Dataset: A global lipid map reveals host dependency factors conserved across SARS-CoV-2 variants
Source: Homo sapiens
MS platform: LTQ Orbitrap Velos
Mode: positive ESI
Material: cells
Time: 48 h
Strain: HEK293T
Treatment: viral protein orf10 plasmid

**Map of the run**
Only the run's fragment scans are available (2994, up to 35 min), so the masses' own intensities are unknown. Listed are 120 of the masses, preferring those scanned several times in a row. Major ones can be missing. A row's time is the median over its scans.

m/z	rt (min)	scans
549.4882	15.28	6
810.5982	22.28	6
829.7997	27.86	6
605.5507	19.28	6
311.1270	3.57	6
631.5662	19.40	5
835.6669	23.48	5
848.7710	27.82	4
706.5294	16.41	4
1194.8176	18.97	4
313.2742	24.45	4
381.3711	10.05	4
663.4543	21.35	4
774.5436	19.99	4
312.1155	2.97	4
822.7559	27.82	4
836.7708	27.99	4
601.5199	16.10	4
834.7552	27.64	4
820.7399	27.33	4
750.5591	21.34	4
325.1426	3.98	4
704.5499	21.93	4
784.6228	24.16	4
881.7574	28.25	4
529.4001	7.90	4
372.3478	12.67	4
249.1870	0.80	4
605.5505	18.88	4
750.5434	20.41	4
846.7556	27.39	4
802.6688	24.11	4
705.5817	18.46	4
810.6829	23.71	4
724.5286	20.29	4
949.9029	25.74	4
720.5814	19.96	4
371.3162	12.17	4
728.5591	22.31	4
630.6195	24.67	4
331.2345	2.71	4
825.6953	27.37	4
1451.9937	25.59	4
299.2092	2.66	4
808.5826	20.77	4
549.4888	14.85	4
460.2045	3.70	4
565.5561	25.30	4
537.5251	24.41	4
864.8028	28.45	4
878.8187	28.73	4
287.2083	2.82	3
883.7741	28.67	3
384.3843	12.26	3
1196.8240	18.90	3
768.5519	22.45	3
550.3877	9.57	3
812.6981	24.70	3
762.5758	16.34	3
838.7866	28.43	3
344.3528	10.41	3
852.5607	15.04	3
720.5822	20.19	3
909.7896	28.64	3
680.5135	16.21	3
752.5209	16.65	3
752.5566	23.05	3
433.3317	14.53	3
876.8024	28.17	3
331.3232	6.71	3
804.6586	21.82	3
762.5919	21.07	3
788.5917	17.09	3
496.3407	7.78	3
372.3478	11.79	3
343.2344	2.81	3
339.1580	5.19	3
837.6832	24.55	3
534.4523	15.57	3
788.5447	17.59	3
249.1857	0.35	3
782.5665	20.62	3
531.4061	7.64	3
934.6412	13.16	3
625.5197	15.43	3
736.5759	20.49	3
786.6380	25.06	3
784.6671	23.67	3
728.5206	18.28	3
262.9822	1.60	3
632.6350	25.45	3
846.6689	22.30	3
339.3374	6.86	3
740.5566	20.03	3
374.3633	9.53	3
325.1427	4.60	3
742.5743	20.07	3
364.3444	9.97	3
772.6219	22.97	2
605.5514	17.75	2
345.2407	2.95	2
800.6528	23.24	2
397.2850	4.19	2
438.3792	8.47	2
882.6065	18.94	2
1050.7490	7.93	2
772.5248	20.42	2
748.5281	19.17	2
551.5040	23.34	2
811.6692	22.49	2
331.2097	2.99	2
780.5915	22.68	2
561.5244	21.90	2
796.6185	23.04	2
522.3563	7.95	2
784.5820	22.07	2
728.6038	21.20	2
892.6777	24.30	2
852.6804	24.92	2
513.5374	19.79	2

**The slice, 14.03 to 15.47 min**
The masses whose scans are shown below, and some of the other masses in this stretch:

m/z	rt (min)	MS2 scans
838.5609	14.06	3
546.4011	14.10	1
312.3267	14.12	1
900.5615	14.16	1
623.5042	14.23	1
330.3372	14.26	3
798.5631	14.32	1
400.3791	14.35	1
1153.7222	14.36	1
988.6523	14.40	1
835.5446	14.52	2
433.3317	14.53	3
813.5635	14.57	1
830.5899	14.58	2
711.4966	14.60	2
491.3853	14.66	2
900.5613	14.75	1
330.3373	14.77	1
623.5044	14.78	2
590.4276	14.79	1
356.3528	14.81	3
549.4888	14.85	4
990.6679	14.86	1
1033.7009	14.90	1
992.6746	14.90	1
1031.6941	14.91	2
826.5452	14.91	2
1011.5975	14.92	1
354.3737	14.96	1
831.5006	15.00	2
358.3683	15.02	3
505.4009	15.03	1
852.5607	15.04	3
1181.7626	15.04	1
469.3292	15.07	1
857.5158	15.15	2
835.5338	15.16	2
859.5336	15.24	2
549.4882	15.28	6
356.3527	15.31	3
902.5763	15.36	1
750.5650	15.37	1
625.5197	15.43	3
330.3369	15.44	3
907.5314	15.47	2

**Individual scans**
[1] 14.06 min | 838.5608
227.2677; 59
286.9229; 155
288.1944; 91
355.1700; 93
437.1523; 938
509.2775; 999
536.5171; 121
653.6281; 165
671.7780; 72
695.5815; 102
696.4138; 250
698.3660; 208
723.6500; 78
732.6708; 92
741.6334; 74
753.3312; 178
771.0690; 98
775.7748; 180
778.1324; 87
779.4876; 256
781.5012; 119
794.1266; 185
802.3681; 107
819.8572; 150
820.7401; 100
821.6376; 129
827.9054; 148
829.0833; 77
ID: Tentative composition C46H81NO10P+. This scan alone may not settle the call.

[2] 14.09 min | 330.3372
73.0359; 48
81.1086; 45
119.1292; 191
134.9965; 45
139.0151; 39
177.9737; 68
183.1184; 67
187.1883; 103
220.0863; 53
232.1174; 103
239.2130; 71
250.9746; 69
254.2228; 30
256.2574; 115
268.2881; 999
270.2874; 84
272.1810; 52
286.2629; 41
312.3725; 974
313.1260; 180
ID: Tentative composition C20H44NO2+. Much of the strong signal is not assigned to this ion.

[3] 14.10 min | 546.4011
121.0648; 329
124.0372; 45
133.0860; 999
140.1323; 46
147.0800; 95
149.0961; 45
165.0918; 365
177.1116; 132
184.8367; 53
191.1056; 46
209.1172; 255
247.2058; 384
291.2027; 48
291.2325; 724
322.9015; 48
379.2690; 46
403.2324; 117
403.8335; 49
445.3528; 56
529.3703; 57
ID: [M+NH4]+ of C29H52O8; a weak lead is CCCCCCCCCc1ccc(OCCOCCOCCOCCOCCOCCOCCO)cc1 or something close to it. (p = 0.51).
Possible structures for C29H52O8 [M+NH4]+ (probability): 21% CCCCCCCCCc1ccc(OCCOCCOCCOCCOCCOCCOCCO)cc1; 17% CCCCCCC(C)(C)c1ccc(OCCOCCOCCOCCOCCOCCOCCO)cc1; 62% other
Annotated peaks: 445.3528 C25H49O6+; 403.2324 C20H35O8+; 379.2690 C19H39O7+; 291.2325 C19H31O2+; 247.2058 C17H27O+; 209.1172 C12H17O3+; 165.0918 C10H13O2+; 149.0961 C10H13O+; 147.0800 C10H11O+; 121.0648 C8H9O+

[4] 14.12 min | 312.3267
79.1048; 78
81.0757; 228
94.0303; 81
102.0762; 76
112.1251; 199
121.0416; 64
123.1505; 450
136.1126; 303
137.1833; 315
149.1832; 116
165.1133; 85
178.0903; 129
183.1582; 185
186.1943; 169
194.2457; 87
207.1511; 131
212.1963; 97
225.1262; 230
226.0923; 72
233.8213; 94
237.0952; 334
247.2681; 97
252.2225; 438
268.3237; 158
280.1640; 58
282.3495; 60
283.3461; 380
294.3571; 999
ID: Tentative composition C20H42NO+. This scan alone may not settle the call. Much of the strong signal is not assigned to this ion.

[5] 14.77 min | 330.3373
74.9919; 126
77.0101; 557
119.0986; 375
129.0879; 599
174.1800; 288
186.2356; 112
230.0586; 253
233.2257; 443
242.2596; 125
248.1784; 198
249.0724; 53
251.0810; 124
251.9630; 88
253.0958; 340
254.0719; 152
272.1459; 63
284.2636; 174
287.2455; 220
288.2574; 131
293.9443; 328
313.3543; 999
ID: Tentative composition C20H44NO2+. This scan alone may not settle the call. Much of the strong signal is not assigned to this ion.

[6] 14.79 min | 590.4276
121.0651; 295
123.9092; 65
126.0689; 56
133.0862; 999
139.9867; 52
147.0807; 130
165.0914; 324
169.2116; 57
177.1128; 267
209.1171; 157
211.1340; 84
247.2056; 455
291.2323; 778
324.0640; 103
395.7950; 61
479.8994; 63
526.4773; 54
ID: [M+NH4]+ of C31H56O9; a weak lead is CCCCCCCCCc1ccc(OCCOCCOCCOCCOCCOCCOCCOCCO)cc1 or something close to it. (p = 0.52).
Possible structures for C31H56O9 [M+NH4]+ (probability): 34% CCCCCCCCCc1ccc(OCCOCCOCCOCCOCCOCCOCCOCCO)cc1; 4% CCC(C)CCC(CC)c1ccc(OCCOCCOCCOCCOCCOCCOCCOCCO)cc1; 4% CCCCCCC(C)(C)c1ccc(OCCOCCOCCOCCOCCOCCOCCOCCO)cc1; 3% CCCCC(CCCC)c1ccc(OCCOCCOCCOCCOCCOCCOCCOCCO)cc1; 55% other
Annotated peaks: 291.2323 C19H31O2+; 247.2056 C17H27O+; 211.1340 C12H19O3+; 209.1171 C12H17O3+; 165.0914 C10H13O2+; 147.0807 C10H11O+; 121.0651 C8H9O+

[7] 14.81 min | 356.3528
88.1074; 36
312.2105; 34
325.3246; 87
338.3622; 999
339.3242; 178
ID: Ion formula C22H46NO2+; adduct and structure open. This scan alone may not settle the call. Much of the strong signal is not assigned to this ion.

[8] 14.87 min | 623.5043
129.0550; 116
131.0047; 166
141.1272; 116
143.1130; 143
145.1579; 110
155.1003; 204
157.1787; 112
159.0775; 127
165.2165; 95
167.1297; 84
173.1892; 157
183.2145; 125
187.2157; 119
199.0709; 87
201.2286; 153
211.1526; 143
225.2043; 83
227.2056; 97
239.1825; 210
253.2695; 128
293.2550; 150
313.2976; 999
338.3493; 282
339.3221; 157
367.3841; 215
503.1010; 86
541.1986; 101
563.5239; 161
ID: Ion formula C41H67O4+; adduct and structure open. This scan alone may not settle the call. Much of the strong signal is not assigned to this ion.

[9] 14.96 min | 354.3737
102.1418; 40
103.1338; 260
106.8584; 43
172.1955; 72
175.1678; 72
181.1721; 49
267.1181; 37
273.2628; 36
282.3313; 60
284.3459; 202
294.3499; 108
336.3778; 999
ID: Tentative composition C23H48NO+. This scan alone may not settle the call. Much of the strong signal is not assigned to this ion.

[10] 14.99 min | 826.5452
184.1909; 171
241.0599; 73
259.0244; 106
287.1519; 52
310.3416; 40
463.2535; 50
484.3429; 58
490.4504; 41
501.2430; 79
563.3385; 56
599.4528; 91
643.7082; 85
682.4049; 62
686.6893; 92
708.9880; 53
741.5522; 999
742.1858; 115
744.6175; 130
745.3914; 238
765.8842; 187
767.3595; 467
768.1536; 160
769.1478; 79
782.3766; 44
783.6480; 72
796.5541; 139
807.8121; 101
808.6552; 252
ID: Tentative composition C41H81NO13P+. This ion alone may not settle the call. Much of the strong signal is not assigned to this ion.

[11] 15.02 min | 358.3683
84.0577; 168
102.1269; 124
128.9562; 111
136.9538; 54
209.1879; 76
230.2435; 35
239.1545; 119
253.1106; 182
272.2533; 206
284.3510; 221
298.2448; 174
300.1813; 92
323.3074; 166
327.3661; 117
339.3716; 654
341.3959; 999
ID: Tentative composition C22H48NO2+.

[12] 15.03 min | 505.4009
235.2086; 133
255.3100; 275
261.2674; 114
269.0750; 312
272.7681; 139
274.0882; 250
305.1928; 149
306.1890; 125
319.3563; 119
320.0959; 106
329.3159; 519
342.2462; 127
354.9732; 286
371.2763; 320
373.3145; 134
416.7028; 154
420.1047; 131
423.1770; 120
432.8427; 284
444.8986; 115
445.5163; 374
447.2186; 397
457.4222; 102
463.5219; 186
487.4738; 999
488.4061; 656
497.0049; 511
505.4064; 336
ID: Tentative composition C30H53N2O4+. This scan alone may not settle the call. Much of the strong signal is not assigned to this ion.

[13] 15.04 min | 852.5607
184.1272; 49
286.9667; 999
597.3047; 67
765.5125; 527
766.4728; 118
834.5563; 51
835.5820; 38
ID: Tentative composition C43H83NO13P+. This ion alone may not settle the call.

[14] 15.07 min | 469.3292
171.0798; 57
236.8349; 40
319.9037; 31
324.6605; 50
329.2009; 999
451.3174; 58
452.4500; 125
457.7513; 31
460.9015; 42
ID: Tentative composition C28H46NaO4+. This scan alone may not settle the call. Much of the strong signal is not assigned to this ion.

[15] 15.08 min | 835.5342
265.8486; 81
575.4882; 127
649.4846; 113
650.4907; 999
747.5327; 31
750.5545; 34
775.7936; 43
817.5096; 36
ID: Tentative composition C48H76NaO10+. This scan alone may not settle the call. (p = 0.69).
Annotated peaks: 649.4846 C42H65O5+; 575.4882 C33H67O7+

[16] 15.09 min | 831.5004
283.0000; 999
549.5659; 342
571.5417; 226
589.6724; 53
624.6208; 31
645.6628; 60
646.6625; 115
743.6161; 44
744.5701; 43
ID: Likely the lipid PI 32:1 (C41H77O13P, [M+Na]+). This scan alone may not settle the call. (p = 0.72).
Annotated peaks: 571.5417 C37H72NaO2+

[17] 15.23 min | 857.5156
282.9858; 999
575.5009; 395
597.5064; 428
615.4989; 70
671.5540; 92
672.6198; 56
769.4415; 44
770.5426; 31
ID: Likely the lipid PI 34:2 (C43H79O13P, [M+Na]+). This scan alone may not settle the call. (p = 0.75).
Annotated peaks: 597.5064 C34H70NaO6+; 575.5009 C35H68NaO4+

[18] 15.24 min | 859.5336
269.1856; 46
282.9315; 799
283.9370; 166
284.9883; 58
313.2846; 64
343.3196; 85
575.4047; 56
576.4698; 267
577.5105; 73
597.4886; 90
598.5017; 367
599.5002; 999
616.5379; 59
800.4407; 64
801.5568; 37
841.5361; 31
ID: Tentative composition C45H80O13P+. This scan alone may not settle the call.

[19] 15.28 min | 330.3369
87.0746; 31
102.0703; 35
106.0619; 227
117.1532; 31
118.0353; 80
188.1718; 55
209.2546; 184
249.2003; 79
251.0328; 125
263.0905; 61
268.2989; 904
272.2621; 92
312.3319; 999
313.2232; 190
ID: Tentative composition C20H44NO2+. Much of the strong signal is not assigned to this ion.

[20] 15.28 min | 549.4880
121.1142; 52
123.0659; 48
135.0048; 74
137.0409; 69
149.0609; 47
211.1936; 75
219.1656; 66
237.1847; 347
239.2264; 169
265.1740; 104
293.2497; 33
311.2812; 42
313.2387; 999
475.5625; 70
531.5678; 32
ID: Tentative composition C35H65O4+. (p = 0.59).
Annotated peaks: 313.2387 C18H33O4+; 237.1847 C15H25O2+; 123.0659 C4H11O4+

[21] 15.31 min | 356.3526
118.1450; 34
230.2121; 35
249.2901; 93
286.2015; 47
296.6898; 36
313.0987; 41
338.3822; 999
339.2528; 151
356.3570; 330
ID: Ion formula C22H46NO2+; adduct and structure open. Much of the strong signal is not assigned to this ion.

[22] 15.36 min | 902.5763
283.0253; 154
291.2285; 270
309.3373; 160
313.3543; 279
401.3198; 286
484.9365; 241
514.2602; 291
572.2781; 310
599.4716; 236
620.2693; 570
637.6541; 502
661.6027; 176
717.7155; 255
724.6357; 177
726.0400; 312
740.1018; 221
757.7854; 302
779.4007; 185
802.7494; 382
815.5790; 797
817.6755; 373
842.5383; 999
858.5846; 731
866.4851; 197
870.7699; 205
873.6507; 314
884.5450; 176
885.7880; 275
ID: Tentative composition C47H85NO13P+.

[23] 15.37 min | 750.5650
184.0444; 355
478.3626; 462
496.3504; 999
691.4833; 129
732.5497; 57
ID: Tentative composition C40H81NO9P+. This scan alone may not settle the call.

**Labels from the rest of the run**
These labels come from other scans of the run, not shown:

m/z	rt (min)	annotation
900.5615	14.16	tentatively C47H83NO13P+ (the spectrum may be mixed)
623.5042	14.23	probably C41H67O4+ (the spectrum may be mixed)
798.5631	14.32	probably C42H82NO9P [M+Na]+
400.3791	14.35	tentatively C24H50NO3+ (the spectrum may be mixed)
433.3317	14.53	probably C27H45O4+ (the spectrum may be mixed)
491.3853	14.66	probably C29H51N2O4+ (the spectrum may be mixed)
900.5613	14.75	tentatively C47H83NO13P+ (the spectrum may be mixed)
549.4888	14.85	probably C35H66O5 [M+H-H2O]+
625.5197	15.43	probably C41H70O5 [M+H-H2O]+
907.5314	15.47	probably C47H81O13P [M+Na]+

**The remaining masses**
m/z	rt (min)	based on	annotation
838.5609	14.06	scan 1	tentatively C46H81NO10P+
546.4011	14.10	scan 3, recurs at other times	tentatively CCCCCCCCCc1ccc(OCCOCCOCCOCCOCCOCCOCCO)cc1 or an isomer, C29H52O8 [M+NH4]+, usually a lab contaminant (perhaps background, or a peak's tail)
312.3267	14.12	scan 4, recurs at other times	tentatively C20H42NO+ (the spectrum may be mixed) (perhaps background, or a peak's tail)
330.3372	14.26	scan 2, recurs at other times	tentatively C20H44NO2+ (the spectrum may be mixed) (perhaps background, or a peak's tail)
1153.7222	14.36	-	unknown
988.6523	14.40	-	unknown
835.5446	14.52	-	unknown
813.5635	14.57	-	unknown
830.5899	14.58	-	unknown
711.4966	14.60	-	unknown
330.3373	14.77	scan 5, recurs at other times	tentatively C20H44NO2+ (the spectrum may be mixed) (perhaps background, or a peak's tail)
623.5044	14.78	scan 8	probably C41H67O4+ (the spectrum may be mixed)
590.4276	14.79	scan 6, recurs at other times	tentatively CCCCCCCCCc1ccc(OCCOCCOCCOCCOCCOCCOCCOCCO)cc1 or an isomer, C31H56O9 [M+NH4]+, usually a lab contaminant (perhaps background, or a peak's tail)
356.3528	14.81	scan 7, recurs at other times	probably C22H46NO2+ (the spectrum may be mixed) (perhaps background, or a peak's tail)
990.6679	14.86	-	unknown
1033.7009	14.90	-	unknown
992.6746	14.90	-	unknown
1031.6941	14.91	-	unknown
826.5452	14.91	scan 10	tentatively C41H81NO13P+ (the spectrum may be mixed)
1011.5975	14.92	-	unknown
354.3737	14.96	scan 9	tentatively C23H48NO+ (the spectrum may be mixed)
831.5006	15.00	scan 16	likely PI 32:1, C41H77O13P [M+Na]+
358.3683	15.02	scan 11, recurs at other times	tentatively C22H48NO2+ (perhaps background, or a peak's tail)
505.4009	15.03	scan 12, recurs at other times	tentatively C30H53N2O4+ (the spectrum may be mixed) (perhaps background, or a peak's tail)
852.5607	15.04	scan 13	tentatively C43H83NO13P+
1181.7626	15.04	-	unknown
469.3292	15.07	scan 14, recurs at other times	tentatively C28H46NaO4+ (the spectrum may be mixed) (perhaps background, or a peak's tail)
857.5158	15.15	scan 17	likely PI 34:2, C43H79O13P [M+Na]+
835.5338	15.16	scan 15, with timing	tentatively C48H76NaO10+, though it may just be [M+H]+ of the molecule that gives 857.5158 (likely PI 34:2)
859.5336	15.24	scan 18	tentatively C45H80O13P+
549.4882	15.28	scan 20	tentatively C35H65O4+
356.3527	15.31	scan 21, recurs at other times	probably C22H46NO2+ (the spectrum may be mixed) (perhaps background, or a peak's tail)
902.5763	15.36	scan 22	tentatively C47H85NO13P+
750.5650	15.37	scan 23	tentatively C40H81NO9P+
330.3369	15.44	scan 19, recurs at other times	tentatively C20H44NO2+ (the spectrum may be mixed) (perhaps background, or a peak's tail)